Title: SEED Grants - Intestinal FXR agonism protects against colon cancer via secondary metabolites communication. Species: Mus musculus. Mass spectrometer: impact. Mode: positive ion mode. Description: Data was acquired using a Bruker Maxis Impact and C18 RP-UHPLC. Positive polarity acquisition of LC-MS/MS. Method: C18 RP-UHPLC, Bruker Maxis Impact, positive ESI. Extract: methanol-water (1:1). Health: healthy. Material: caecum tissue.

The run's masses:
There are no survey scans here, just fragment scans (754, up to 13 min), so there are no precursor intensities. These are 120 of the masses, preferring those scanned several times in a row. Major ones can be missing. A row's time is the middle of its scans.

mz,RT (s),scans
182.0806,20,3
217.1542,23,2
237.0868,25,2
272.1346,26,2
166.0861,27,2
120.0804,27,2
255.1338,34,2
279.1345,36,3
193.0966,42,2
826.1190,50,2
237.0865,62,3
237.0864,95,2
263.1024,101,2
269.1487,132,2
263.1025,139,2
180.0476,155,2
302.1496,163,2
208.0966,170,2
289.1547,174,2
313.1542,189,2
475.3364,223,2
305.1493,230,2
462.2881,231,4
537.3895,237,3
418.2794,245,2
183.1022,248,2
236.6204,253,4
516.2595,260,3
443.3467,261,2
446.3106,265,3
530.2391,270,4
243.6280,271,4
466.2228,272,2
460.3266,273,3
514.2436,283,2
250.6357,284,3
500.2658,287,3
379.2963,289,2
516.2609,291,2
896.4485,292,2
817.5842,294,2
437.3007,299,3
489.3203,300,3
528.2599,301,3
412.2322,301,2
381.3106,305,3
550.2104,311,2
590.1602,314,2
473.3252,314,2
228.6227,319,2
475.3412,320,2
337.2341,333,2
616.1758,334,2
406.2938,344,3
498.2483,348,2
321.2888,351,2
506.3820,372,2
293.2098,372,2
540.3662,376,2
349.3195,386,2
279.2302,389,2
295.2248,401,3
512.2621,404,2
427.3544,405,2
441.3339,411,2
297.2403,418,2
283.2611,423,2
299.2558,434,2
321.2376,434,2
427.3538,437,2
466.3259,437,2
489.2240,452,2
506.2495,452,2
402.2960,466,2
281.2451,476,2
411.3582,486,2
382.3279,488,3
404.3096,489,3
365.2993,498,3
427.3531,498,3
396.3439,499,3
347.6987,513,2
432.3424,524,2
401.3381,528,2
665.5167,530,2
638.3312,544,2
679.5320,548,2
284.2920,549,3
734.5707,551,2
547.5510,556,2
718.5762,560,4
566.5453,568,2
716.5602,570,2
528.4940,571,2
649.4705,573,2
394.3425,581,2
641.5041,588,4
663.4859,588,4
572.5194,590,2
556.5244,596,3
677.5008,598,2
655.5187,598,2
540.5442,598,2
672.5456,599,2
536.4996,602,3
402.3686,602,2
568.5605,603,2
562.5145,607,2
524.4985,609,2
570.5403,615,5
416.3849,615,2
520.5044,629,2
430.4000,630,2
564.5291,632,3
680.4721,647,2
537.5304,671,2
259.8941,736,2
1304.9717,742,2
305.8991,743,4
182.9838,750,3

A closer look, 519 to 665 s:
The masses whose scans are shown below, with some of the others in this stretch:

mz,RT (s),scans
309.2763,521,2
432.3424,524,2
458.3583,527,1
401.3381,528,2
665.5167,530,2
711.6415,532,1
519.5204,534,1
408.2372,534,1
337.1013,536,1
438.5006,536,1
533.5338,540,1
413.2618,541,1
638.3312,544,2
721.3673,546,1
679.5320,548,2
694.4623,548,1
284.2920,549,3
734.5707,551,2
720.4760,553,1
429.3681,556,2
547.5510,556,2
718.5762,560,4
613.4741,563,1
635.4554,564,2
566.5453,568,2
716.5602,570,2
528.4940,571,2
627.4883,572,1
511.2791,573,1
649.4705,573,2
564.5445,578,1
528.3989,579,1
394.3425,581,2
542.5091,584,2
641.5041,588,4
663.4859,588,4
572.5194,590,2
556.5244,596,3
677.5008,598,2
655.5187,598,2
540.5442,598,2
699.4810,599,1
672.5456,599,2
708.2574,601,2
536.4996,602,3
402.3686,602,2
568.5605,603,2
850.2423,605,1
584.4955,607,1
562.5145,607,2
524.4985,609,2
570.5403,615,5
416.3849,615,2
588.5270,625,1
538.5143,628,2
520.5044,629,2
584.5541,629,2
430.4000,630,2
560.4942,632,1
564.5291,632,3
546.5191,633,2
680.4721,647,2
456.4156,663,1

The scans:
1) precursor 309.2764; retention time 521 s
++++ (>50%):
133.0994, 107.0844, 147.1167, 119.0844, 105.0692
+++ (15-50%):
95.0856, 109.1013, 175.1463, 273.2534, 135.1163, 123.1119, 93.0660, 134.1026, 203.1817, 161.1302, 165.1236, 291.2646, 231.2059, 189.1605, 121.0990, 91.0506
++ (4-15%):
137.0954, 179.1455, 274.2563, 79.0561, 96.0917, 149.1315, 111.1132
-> Composition C20H37O2+; not identified further. Confidence 1.00. Class: Fatty Acyls.
Peak assignments:
- 95.0856 C7H11+
- 105.0692 C8H9+
- 107.0844 C8H11+
- 109.1013 C8H13+
- 119.0844 C9H11+
- 121.0990 C9H13+
- 133.0994 C10H13+
- 135.1163 C10H15+
- 137.0954 C9H13O+
- 147.1167 C11H15+
- 149.1315 C11H17+
- 161.1302 C12H17+
- 273.2534 C20H33+
- 291.2646 C20H35O+

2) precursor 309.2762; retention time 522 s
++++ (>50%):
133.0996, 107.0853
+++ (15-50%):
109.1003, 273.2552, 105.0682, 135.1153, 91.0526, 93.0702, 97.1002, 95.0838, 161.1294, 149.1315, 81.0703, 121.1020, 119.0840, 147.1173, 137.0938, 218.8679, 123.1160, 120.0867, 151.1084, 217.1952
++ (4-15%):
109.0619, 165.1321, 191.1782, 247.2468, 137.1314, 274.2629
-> A weak lead: FA 18:2 ethyl ester, C20H36O2, [M+H]+. Confidence 0.55.
Peak assignments:
- 81.0703 C6H9+
- 91.0526 C7H7+
- 93.0702 C7H9+
- 95.0838 C7H11+
- 97.1002 C7H13+
- 105.0682 C8H9+
- 107.0853 C8H11+
- 109.1003 C8H13+
- 119.0840 C9H11+
- 121.1020 C9H13+
- 123.1160 C9H15+
- 133.0996 C10H13+
- 135.1153 C10H15+
- 137.0938 C9H13O+
- 137.1314 C10H17+
- 147.1173 C11H15+
- 149.1315 C11H17+
- 191.1782 C14H23+
- 273.2552 C20H33+

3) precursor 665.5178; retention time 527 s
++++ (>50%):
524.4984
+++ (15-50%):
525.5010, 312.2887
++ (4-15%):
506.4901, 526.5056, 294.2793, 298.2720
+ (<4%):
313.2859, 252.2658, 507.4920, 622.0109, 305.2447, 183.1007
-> C35H74N2O7P+; most likely C35H73N2O7P as [M+H]+. No structure assigned. Confidence 0.96. Class: Organic phosphoric acids and derivatives.
Peak assignments:
- 294.2793 C19H36NO+
- 298.2720 C18H36NO2+
- 312.2887 C19H38NO2+
- 506.4901 C33H64NO2+
- 524.4984 C33H66NO3+

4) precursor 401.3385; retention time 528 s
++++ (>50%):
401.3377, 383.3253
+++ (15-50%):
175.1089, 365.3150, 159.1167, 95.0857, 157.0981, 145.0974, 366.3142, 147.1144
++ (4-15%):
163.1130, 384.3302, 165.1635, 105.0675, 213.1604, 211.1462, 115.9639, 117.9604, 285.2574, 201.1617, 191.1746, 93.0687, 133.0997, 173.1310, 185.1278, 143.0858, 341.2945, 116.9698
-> Composition C27H45O2+; not identified further. Confidence 0.99. Class: Steroids and steroid derivatives.
Structure candidates for C27H44O2 [M+H]+, most likely first:
- 7-Oxocholesterol, CC(C)CCCC(C)C1CCC2C3C(=O)C=C4CC(O)CCC4(C)C3CCC12C 0.23
- alfacalcidol, C=C1C(=CC=C2CCCC3(C)C2CCC3C(C)CCCC(C)C)CC(O)CC1O 0.11
- 7-Dehydrocholesterol 5,6-oxide, CC(C)CCCC(C)C1CCC2C3=CC4OC45CC(O)CCC5(C)C3CCC21C 0.06
- none of these 0.60
Peak assignments:
- 93.0687 C7H9+
- 95.0857 C7H11+
- 105.0675 C8H9+
- 133.0997 C10H13+
- 143.0858 C11H11+
- 147.1144 C11H15+
- 159.1167 C12H15+
- 165.1635 C12H21+
- 173.1310 C13H17+
- 175.1089 C12H15O+
- 201.1617 C15H21+
- 211.1462 C16H19+
- 213.1604 C16H21+
- 285.2574 C21H33+
- 365.3150 C27H41+
- 383.3253 C27H43O+
- 401.3377 C27H45O2+ (precursor)

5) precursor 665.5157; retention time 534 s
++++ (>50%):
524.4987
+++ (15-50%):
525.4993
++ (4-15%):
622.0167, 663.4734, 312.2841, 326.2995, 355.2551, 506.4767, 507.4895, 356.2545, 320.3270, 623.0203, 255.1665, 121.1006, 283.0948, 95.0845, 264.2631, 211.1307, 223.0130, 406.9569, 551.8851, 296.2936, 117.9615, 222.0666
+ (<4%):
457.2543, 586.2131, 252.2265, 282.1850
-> C35H74N2O7P+; most likely C35H73N2O7P as [M+H]+. No structure assigned. Confidence 0.82. Class: Organic phosphoric acids and derivatives. A better scan would help confirm this.
Peak assignments:
- 95.0845 C7H11+
- 121.1006 C9H13+
- 211.1307 C12H19O3+
- 255.1665 C13H23N2O3+
- 296.2936 C19H38NO+
- 320.3270 C22H42N+
- 507.4895 C32H63N2O2+
- 524.4987 C33H66NO3+

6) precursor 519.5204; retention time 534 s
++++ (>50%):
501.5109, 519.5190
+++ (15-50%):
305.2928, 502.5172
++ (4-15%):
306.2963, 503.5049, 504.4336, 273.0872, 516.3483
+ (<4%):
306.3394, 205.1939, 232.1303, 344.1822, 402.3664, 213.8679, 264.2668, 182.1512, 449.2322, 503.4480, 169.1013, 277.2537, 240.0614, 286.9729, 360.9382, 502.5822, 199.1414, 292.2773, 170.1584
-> Losses from the precursor: H2O to 501.5109. Ranked ion formulas (unconfirmed): C34H67N2O+, score 0.81. The first would be C34H66N2O as [M+H]+. If C34H67N2O+: fragment formulas: 501.5109 C34H65N2+, 305.2928 C20H37N2+.

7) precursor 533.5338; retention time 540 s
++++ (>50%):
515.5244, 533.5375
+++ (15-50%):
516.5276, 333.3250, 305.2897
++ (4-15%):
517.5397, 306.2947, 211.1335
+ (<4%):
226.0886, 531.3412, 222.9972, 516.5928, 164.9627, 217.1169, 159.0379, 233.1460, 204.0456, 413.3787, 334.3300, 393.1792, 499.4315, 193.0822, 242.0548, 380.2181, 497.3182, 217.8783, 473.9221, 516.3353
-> Likely inorganic or metal-containing ion. Confidence 0.80.

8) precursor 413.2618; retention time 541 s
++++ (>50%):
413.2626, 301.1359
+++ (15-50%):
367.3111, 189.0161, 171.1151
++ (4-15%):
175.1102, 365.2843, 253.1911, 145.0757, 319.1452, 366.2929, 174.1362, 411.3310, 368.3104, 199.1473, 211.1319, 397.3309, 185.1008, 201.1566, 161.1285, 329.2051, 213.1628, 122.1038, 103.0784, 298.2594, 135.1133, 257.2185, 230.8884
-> Composition C24H38NaO4+; not identified further. A better scan would help confirm this.

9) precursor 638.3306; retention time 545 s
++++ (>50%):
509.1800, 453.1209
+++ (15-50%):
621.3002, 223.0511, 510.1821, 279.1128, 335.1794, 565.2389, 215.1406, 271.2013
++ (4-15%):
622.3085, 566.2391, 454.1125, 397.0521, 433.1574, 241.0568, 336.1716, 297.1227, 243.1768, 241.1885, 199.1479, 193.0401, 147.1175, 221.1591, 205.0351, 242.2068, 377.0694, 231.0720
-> Composition C33H54NO7P2+; not identified further. Confidence 0.90.
Peak assignments:
- 147.1175 C11H15+
- 199.1479 C15H19+
- 215.1406 C15H19O+
- 271.2013 C19H27O+
- 453.1209 C21H27O7P2+
- 454.1125 C20H26NO7P2+
- 509.1800 C25H35O7P2+
- 565.2389 C29H43O7P2+
- 566.2391 C28H42NO7P2+
- 621.3002 C33H51O7P2+
- 622.3085 C32H50NO7P2+

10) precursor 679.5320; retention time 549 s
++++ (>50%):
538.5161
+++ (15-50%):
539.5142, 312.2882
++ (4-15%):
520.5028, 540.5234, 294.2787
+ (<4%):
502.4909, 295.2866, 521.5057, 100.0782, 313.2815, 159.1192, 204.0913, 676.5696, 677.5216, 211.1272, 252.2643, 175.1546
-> C36H76N2O7P+; most likely C36H75N2O7P as [M+H]+. No structure assigned. Confidence 0.95. Class: Organic phosphoric acids and derivatives.
Peak assignments:
- 294.2787 C19H36NO+
- 312.2882 C19H38NO2+
- 538.5161 C34H68NO3+
- 539.5142 C33H67N2O3+

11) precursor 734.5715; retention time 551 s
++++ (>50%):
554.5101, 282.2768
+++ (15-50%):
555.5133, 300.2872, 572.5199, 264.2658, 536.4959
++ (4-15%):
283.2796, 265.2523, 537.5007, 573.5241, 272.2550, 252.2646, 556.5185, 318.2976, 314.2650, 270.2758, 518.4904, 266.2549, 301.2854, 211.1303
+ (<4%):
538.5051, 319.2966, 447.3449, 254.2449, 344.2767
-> C40H80NO10+; most likely C40H79NO10 as [M+H]+. No structure assigned. Confidence 0.96. Class: Sphingolipids.
Peak assignments:
- 211.1303 C12H19O3+
- 252.2646 C17H34N+
- 264.2658 C18H34N+
- 265.2523 C18H33O+
- 270.2758 C17H36NO+
- 272.2550 C16H34NO2+
- 282.2768 C18H36NO+
- 300.2872 C18H38NO2+
- 301.2854 C22H37+
- 314.2650 C18H36NO3+
- 318.2976 C18H40NO3+
- 536.4959 C34H66NO3+
- 554.5101 C34H68NO4+
- 572.5199 C34H70NO5+

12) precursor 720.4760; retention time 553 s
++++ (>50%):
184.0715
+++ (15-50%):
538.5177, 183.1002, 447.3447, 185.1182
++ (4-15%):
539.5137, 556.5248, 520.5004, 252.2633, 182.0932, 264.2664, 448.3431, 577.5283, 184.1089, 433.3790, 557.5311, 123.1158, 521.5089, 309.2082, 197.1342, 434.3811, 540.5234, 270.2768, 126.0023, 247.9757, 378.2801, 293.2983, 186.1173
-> A weak lead: PS 31:1, C37H70NO10P, [M+H]+. Confidence 0.60.
Peak assignments:
- 123.1158 C9H15+
- 126.0023 CH4NO6+
- 182.0932 C6H17NO3P+
- 183.1002 C10H15O3+
- 184.0715 C5H15NO4P+
- 184.1089 C6H19NO3P+
- 185.1182 C10H17O3+
- 264.2664 C18H34N+
- 270.2768 C17H36NO+
- 433.3790 C25H54O3P+
- 434.3811 C24H52NO5+
- 447.3447 C28H47O4+
- 448.3431 C27H46NO4+
- 538.5177 C34H68NO3+

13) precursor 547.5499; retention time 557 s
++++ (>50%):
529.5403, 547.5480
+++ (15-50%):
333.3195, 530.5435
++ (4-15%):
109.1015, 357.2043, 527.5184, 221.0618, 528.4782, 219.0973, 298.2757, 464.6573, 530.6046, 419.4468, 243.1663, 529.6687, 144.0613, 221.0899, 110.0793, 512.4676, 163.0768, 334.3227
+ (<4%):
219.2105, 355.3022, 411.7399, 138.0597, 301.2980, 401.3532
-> Losses from the precursor: H2O to 529.5403. Ranked ion formulas (unconfirmed): C36H71N2O+, score 0.55. The first would be C36H70N2O as [M+H]+. If C36H71N2O+: assigned product ions: 529.5403 C36H69N2+, 109.1015 C8H13+.

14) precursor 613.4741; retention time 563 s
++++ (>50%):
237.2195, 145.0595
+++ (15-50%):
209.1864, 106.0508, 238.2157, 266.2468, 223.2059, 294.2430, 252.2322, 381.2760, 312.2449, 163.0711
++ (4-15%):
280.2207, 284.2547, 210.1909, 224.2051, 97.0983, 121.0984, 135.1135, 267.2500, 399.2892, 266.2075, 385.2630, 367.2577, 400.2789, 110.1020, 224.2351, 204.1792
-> [M+H]+ of C34H64N2O7; a weak lead is CCCCCCCCCCCCC(=O)OC(CCCCCCCC)CCCCCCC(=O)NCC(=O)NC(CO)C(=O)O or something close to it. Confidence 0.50.
Structure candidates for C34H64N2O7 [M+H]+, most likely first:
- CCCCCCCCCCCCC(=O)OC(CCCCCCCC)CCCCCCC(=O)NCC(=O)NC(CO)C(=O)O 0.21
- CCCCCCCCCCCCCC(=O)OC(CCCCCCC)CCCCCCC(=O)NCC(=O)NC(CO)C(=O)O 0.21
- CCCCCCCCCCCCCCC(=O)OC(CCCCCC)CCCCCCC(=O)NCC(=O)NC(CO)C(=O)O 0.19
- none of these 0.39
Peak assignments:
- 106.0508 C3H8NO3+
- 121.0984 C4H13N2O2+
- 135.1135 C5H15N2O2+
- 145.0595 C5H9N2O3+
- 163.0711 C5H11N2O4+
- 223.2059 C15H27O+
- 224.2351 C15H30N+
- 237.2195 C16H29O+
- 238.2157 C15H28NO+
- 252.2322 C16H30NO+
- 266.2075 C16H28NO2+
- 266.2468 C17H32NO+
- 284.2547 C17H34NO2+
- 294.2430 C18H32NO2+
- 367.2577 C20H35N2O4+
- 381.2760 C21H37N2O4+

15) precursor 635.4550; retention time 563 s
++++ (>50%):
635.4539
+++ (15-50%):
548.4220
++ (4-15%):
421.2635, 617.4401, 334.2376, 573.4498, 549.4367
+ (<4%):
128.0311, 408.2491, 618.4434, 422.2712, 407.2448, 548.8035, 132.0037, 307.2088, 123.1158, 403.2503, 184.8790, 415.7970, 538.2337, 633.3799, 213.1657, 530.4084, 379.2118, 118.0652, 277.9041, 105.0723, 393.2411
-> Elutes with scan 14, and the two masses fit one molecule, C34H64N2O7, as [M+H]+ there and [M+Na]+ here. That would make the ion C34H64N2NaO7+.
Peak assignments:
- 118.0652 C8H8N+
- 123.1158 C9H15+
- 128.0311 C3H7NNaO3+
- 132.0037 C5H3NNaO2+
- 307.2088 C15H31O6+
- 421.2635 C21H38N2NaO5+
- 530.4084 C29H56NO7+
- 617.4401 C34H62N2NaO6+
- 635.4539 C34H64N2NaO7+ (precursor)

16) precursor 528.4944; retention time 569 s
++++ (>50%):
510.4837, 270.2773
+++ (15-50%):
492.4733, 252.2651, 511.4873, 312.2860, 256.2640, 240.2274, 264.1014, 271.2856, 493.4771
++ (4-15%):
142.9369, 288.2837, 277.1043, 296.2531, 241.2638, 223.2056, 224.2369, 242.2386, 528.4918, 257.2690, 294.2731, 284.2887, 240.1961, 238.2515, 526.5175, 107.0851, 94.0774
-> C32H66NO4+; most likely C32H65NO4 as [M+H]+. No structure assigned. Confidence 0.94. Class: Sphingolipids.
Peak assignments:
- 107.0851 C8H11+
- 223.2056 C15H27O+
- 224.2369 C15H30N+
- 238.2515 C16H32N+
- 240.1961 C14H26NO2+
- 252.2651 C17H34N+
- 256.2640 C16H34NO+
- 270.2773 C17H36NO+
- 312.2860 C19H38NO2+
- 492.4733 C32H62NO2+
- 510.4837 C32H64NO3+
- 528.4918 C32H66NO4+ (precursor)

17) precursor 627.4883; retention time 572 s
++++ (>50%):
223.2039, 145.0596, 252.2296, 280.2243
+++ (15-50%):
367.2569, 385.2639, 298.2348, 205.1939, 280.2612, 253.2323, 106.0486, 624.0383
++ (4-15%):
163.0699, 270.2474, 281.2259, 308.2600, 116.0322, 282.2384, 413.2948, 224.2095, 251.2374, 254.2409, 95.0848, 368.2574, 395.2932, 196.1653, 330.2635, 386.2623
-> C35H67N2O7+; most likely C35H66N2O7 as [M+H]+. No structure assigned. Confidence 0.88. Class: Carboxylic acids and derivatives. A better scan would help confirm this.
Structure candidates for C35H66N2O7 [M+H]+, most likely first:
- CCCCCCCCCCCCCCC(=O)OC(CCCCCCC)CCCCCCC(=O)NCC(=O)NC(CO)C(=O)O 0.10
- CC(C)CCCCCCCCCCCC(=O)OC(CCCCCCCCCC(C)C)CC(=O)NCC(=O)NC(CO)C(=O)O (in silico) 0.10
- NAGlySer 14:0/16:0, CCCCCCCCCCCCCC(=O)OC(CCCCCCCC)CCCCCCC(=O)NCC(=O)NC(CO)C(=O)O 0.07
- none of these 0.73
Peak assignments:
- 95.0848 C7H11+
- 106.0486 C3H8NO3+
- 116.0322 C4H6NO3+
- 145.0596 C5H9N2O3+
- 163.0699 C5H11N2O4+
- 205.1939 C15H25+
- 223.2039 C15H27O+
- 251.2374 C17H31O+
- 252.2296 C16H30NO+
- 280.2243 C17H30NO2+
- 280.2612 C18H34NO+
- 282.2384 C17H32NO2+
- 298.2348 C17H32NO3+
- 308.2600 C19H34NO2+
- 330.2635 C18H36NO4+
- 367.2569 C20H35N2O4+
- 385.2639 C20H37N2O5+
- 395.2932 C22H39N2O4+
- 413.2948 C22H41N2O5+

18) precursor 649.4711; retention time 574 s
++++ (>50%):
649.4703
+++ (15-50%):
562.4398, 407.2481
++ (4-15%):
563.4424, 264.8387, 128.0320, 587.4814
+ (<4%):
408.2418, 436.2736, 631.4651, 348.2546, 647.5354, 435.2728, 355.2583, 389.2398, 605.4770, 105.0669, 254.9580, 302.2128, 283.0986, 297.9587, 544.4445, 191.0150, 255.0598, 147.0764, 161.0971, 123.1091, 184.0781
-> Comes out with scan 17, and together they fit one molecule, C35H66N2O7, as [M+H]+ there and [M+Na]+ here. So this ion is probably C35H66N2NaO7+.
Structure candidates for C35H66N2O7 [M+Na]+, most likely first:
- CCCCCCCCCCCCCCC(=O)OC(CCCCCCC)CCCCCCC(=O)NCC(=O)NC(CO)C(=O)O 0.08
- CC(C)CCCCCCCCCCCC(=O)OC(CCCCCCCCCC(C)C)CC(=O)NCC(=O)NC(CO)C(=O)O (in silico) 0.06
- NAGlySer 14:0/16:0, CCCCCCCCCCCCCC(=O)OC(CCCCCCCC)CCCCCCC(=O)NCC(=O)NC(CO)C(=O)O 0.06
- CC(C)CCCCCCCCCCC(=O)OC(CCCCCCCCCCC(C)C)CC(=O)NCC(=O)NC(CO)C(=O)O (in silico) 0.04
- none of these 0.76
Peak assignments:
- 161.0971 C11H13O+
- 191.0150 C4H8NaO7+
- 302.2128 C19H28NO2+
- 389.2398 C20H34N2NaO4+
- 407.2481 C20H36N2NaO5+
- 435.2728 C23H40NaO6+
- 631.4651 C35H64N2NaO6+
- 649.4703 C35H66N2NaO7+ (precursor)

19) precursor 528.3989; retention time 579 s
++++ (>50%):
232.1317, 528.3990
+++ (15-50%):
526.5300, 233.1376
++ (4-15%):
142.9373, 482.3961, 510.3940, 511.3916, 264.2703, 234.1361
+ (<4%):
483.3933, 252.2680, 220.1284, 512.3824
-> Ranked ion formulas (unconfirmed): C28H54N3O6+, score 0.17.

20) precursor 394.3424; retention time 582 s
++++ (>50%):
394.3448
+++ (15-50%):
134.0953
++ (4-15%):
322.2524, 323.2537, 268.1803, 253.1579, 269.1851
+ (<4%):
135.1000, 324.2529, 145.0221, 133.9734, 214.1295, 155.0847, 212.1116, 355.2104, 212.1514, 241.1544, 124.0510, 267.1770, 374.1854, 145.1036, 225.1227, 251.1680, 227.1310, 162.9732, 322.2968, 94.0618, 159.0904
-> [M+H]+ of C28H43N; a weak lead is DODPA, CC(C)(C)CC(C)(C)c1ccc(Nc2ccc(C(C)(C)CC(C)(C)C)cc2)cc1 or something close to it.

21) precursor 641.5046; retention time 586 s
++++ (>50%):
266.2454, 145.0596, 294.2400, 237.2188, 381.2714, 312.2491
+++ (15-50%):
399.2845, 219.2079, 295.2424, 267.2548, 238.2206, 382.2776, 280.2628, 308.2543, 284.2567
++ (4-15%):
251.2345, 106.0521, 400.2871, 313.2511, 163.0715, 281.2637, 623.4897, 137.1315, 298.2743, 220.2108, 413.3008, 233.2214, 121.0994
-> [M+H]+ of C36H68N2O7; a weak lead is NAGlySer 15:0/16:0, CCCCCCCCCCCCCCC(=O)OC(CCCCCCCC)CCCCCCC(=O)NCC(=O)NC(CO)C(=O)O or something close to it. A better scan would help confirm this. Confidence 0.66.
Structure candidates for C36H68N2O7 [M+H]+, most likely first:
- NAGlySer 15:0/16:0, CCCCCCCCCCCCCCC(=O)OC(CCCCCCCC)CCCCCCC(=O)NCC(=O)NC(CO)C(=O)O 0.15
- CC(C)CCCCCCCCCCCC(=O)OC(CCCCCCCCCCC(C)C)CC(=O)NCC(=O)NC(CO)C(=O)O 0.06
- CCCCCCCCCCCCCCCC(=O)OC(CCCCCCC)CCCCCCC(=O)NCC(=O)NC(CO)C(=O)O 0.06
- CCCCCCCCCCCCCCCCCCCC(=O)OC(CCCC)CCCCCC(=O)NCC(=O)NC(CO)C(=O)O 0.05
- CCCCCCCCCCCCCCCCC(=O)OC(CCCCCC)CCCCCCC(=O)NCC(=O)NC(CO)C(=O)O 0.05
- none of these 0.63
Peak assignments:
- 121.0994 C9H13+
- 137.1315 C10H17+
- 145.0596 C5H9N2O3+
- 163.0715 C5H11N2O4+
- 233.2214 C12H29N2O2+
- 237.2188 C16H29O+
- 251.2345 C17H31O+
- 266.2454 C17H32NO+
- 280.2628 C18H34NO+
- 284.2567 C17H34NO2+
- 294.2400 C18H32NO2+
- 298.2743 C18H36NO2+
- 308.2543 C19H34NO2+
- 312.2491 C18H34NO3+
- 381.2714 C21H37N2O4+
- 399.2845 C21H39N2O5+
- 413.3008 C22H41N2O5+
- 623.4897 C36H67N2O6+

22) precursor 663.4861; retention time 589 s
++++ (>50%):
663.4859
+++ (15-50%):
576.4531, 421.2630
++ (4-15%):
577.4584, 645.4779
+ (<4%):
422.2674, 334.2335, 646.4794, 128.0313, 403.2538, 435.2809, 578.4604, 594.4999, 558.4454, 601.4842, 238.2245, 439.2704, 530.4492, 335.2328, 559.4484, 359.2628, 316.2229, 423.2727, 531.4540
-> Comes out with scan 21, and the two masses fit one molecule, C36H68N2O7, as [M+H]+ there and [M+Na]+ here. Without that clue: [M+Na]+ of C36H68N2O7; a weak lead is Topostin D (D640), CCCCCCCCCCCCCC(CC(=O)NCC(=O)NC(CO)C(=O)O)OC(=O)CCCCCCCCCCCC(C)C or something close to it. Confidence 0.53. Class: Carboxylic acids and derivatives.
Peak assignments:
- 128.0313 C3H7NNaO3+
- 403.2538 C21H36N2NaO4+
- 421.2630 C21H38N2NaO5+
- 435.2809 C22H40N2NaO5+
- 439.2704 C24H39O7+
- 594.4999 C36H68NO5+
- 645.4779 C36H66N2NaO6+
- 663.4859 C36H68N2NaO7+ (precursor)

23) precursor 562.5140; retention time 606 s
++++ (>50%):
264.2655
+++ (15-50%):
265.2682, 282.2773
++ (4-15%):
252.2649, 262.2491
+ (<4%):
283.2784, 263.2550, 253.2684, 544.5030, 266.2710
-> Cer 18:1;O2/18:2, C36H67NO3, [M+H]+; ceramide by its class-specific fragments.
Peak assignments:
- 252.2649 C17H34N+
- 262.2491 C18H32N+
- 264.2655 C18H34N+
- 282.2773 C18H36NO+

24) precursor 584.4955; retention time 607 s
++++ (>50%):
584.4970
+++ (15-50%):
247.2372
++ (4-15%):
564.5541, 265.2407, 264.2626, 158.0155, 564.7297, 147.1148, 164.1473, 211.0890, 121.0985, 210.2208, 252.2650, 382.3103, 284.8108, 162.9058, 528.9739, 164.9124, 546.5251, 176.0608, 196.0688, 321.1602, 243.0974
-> Elutes with scan 23, and together they fit one molecule, C36H67NO3, as [M+H]+ there and [M+Na]+ here. The ion is then C36H67NNaO3+.

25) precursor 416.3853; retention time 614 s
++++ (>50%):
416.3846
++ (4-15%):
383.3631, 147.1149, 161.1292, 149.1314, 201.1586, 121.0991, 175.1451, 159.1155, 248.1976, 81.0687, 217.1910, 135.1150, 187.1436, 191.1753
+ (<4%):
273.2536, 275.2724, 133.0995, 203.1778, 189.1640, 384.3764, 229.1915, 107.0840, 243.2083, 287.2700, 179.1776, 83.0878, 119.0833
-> Tentative composition C28H50NO+. A better scan would help confirm this. Confidence 0.89.
Structure candidates for C28H49NO [M+H]+, most likely first:
- CC(C)CCCC(C)C1CCC2C3C(C)CC4N(C)C(=O)CCC4(C)C3CCC12C 0.19
- C=CC(C)C1CCC2(C)C(CCC3(N)C4CCCC4(COC)CCC23)C1(C)CCC 0.10
- CCC1CC2NC(=O)CCC2(C)C2CCC3(C)C(C(C)CCCC(C)C)CCC3C12 0.07
- CC(C)CCCC(C)C1CCC2C3C(CN)C=C4CC(O)CCC4(C)C3CCC12C 0.05
- none of these 0.59
Peak assignments:
- 81.0687 C6H9+
- 107.0840 C8H11+
- 119.0833 C9H11+
- 121.0991 C9H13+
- 133.0995 C10H13+
- 135.1150 C10H15+
- 147.1149 C11H15+
- 149.1314 C11H17+
- 159.1155 C12H15+
- 179.1776 C13H23+
- 189.1640 C14H21+
- 203.1778 C15H23+
- 229.1915 C17H25+
- 243.2083 C18H27+
- 248.1976 C16H26NO+
- 273.2536 C20H33+
- 275.2724 C20H35+
- 287.2700 C21H35+
- 416.3846 C28H50NO+ (precursor)

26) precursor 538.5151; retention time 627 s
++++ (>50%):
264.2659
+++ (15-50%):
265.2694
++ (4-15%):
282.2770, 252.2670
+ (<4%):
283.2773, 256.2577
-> [M+H]+ of Cer 18:1;O2/16:0, C34H67NO3 (rule-based lipid annotation). Double-bond positions are not determined.
Peak assignments:
- 252.2670 C17H34N+
- 264.2659 C18H34N+
- 282.2770 C18H36NO+

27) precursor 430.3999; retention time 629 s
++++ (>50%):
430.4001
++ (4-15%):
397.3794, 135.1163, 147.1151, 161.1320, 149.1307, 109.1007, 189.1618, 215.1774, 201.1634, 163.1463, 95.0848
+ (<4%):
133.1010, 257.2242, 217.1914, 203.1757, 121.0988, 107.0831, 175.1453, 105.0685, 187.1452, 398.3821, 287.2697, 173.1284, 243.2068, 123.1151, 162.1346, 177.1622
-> Tentative composition C29H52NO+. Confidence 0.82. Class: Steroids and steroid derivatives. A better scan would help confirm this.
Peak assignments:
- 95.0848 C7H11+
- 105.0685 C8H9+
- 109.1007 C8H13+
- 121.0988 C9H13+
- 123.1151 C9H15+
- 133.1010 C10H13+
- 135.1163 C10H15+
- 147.1151 C11H15+
- 149.1307 C11H17+
- 161.1320 C12H17+
- 163.1463 C12H19+
- 175.1453 C13H19+
- 177.1622 C13H21+
- 187.1452 C14H19+
- 189.1618 C14H21+
- 201.1634 C15H21+
- 215.1774 C16H23+
- 243.2068 C18H27+
- 257.2242 C19H29+
- 287.2697 C21H35+
- 430.4001 C29H52NO+ (precursor)

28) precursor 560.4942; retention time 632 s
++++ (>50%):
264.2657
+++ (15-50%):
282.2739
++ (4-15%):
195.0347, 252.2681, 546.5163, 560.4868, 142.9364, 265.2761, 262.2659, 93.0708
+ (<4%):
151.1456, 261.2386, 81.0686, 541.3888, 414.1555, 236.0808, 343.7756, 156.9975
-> Comes out with scan 26, and together they fit one molecule, C34H67NO3, as [M+H]+ there and [M+Na]+ here. Going by this scan only: C36H66NO3+; most likely C36H65NO3 as [M+H]+. No structure assigned. Confidence 0.81. Class: Sphingolipids.
Peak assignments:
- 93.0708 C7H9+
- 252.2681 C17H34N+
- 264.2657 C18H34N+

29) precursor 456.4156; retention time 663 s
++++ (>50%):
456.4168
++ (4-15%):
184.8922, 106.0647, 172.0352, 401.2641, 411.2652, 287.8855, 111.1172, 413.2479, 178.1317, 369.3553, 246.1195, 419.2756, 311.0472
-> Tentative composition C31H54NO+. A better scan would help confirm this.

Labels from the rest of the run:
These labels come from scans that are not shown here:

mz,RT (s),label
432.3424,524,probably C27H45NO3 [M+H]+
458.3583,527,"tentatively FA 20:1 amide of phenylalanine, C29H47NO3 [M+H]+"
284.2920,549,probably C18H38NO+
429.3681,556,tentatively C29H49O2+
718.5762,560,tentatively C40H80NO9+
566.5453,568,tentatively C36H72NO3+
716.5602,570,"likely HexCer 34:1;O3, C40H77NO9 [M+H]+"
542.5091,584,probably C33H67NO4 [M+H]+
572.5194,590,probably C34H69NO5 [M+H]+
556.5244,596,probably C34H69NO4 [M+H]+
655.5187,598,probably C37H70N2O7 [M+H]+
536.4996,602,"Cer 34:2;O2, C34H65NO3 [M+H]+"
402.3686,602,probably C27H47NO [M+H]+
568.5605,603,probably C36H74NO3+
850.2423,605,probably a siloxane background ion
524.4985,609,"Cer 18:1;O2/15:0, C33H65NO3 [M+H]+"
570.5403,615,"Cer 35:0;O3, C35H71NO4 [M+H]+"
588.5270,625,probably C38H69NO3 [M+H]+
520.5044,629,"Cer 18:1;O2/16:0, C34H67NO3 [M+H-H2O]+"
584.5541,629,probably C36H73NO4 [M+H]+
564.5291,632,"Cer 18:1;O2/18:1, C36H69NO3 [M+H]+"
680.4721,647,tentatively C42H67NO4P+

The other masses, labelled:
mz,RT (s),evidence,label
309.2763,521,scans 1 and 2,"tentatively FA 18:2 ethyl ester, C20H36O2 [M+H]+"
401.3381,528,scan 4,C27H45O2+
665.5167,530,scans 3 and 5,probably C35H73N2O7P [M+H]+
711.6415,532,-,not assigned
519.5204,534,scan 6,not assigned
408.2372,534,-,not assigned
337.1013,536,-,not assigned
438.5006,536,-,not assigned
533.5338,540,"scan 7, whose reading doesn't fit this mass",not assigned
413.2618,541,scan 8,probably C24H38NaO4+
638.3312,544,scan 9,C33H54NO7P2+
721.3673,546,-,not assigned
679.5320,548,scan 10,probably C36H75N2O7P [M+H]+
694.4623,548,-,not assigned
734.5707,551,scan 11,probably C40H79NO10 [M+H]+
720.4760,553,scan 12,"tentatively PS 31:1, C37H70NO10P [M+H]+"
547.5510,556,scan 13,not assigned
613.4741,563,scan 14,"tentatively CCCCCCCCCCCCC(=O)OC(CCCCCCCC)CCCCCCC(=O)NCC(=O)NC(CO)C(=O)O or an isomer, C34H64N2O7 [M+H]+"
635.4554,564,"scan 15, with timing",probably [M+Na]+ of the molecule that gives 613.4741 (C34H64N2O7)
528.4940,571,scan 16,probably C32H65NO4 [M+H]+
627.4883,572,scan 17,probably C35H66N2O7 [M+H]+
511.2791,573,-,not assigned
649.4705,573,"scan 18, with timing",probably [M+Na]+ of the molecule that gives 627.4883 (C35H66N2O7)
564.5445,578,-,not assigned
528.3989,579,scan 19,not assigned
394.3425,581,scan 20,"tentatively DODPA or an isomer, C28H43N [M+H]+, usually a lab contaminant"
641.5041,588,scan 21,"tentatively NAGlySer 15:0/16:0 or an isomer, C36H68N2O7 [M+H]+"
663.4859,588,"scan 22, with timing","tentatively Topostin D (D640) or an isomer, C36H68N2O7 [M+Na]+, though it may just be [M+Na]+ of the molecule that gives 641.5041 (tentatively NAGlySer 15:0/16:0 or an isomer)"
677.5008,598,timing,probably [M+Na]+ of the molecule that gives 655.5187 (C37H70N2O7)
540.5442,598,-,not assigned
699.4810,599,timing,probably [M+2Na-H]+ of the molecule that gives 655.5187 (C37H70N2O7)
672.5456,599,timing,probably [M+NH4]+ of the molecule that gives 655.5187 (C37H70N2O7)
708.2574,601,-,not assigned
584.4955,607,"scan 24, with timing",probably [M+Na]+ of the molecule that gives 562.5145 (Cer 18:1;O2/18:2)
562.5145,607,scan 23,"Cer 18:1;O2/18:2, C36H67NO3 [M+H]+"
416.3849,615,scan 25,tentatively C28H50NO+
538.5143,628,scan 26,"Cer 18:1;O2/16:0, C34H67NO3 [M+H]+"
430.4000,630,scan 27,tentatively C29H52NO+
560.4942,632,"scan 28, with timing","probably C36H65NO3 [M+H]+, though it may just be [M+Na]+ of the molecule that gives 538.5143 (Cer 18:1;O2/16:0)"
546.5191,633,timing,probably [M+H-H2O]+ of the molecule that gives 564.5291 (Cer 18:1;O2/18:1)
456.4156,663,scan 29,tentatively C31H54NO+

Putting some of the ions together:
- At 563 s, 2 masses probably come from one molecule, tentatively CCCCCCCCCCCCC(=O)OC(CCCCCCCC)CCCCCCC(=O)NCC(=O)NC(CO)C(=O)O or an isomer (C34H64N2O7): 613.4741 [M+H]+ and 635.4554 [M+Na]+.
- At 572 s, 2 masses probably come from one molecule, C35H66N2O7: 627.4883 [M+H]+ and 649.4705 [M+Na]+.
- At 598 s, 4 masses probably come from one molecule, C37H70N2O7: 655.5187 [M+H]+, 677.5008 [M+Na]+, 672.5456 [M+NH4]+ and 699.4810 [M+2Na-H]+.
- At 607 s, 2 masses probably come from one molecule, Cer 18:1;O2/18:2 (C36H67NO3): 562.5145 [M+H]+ and 584.4955 [M+Na]+.
- At 632 s, 2 masses probably come from one molecule, Cer 18:1;O2/18:1 (C36H69NO3): 564.5291 [M+H]+ and 546.5191 [M+H-H2O]+.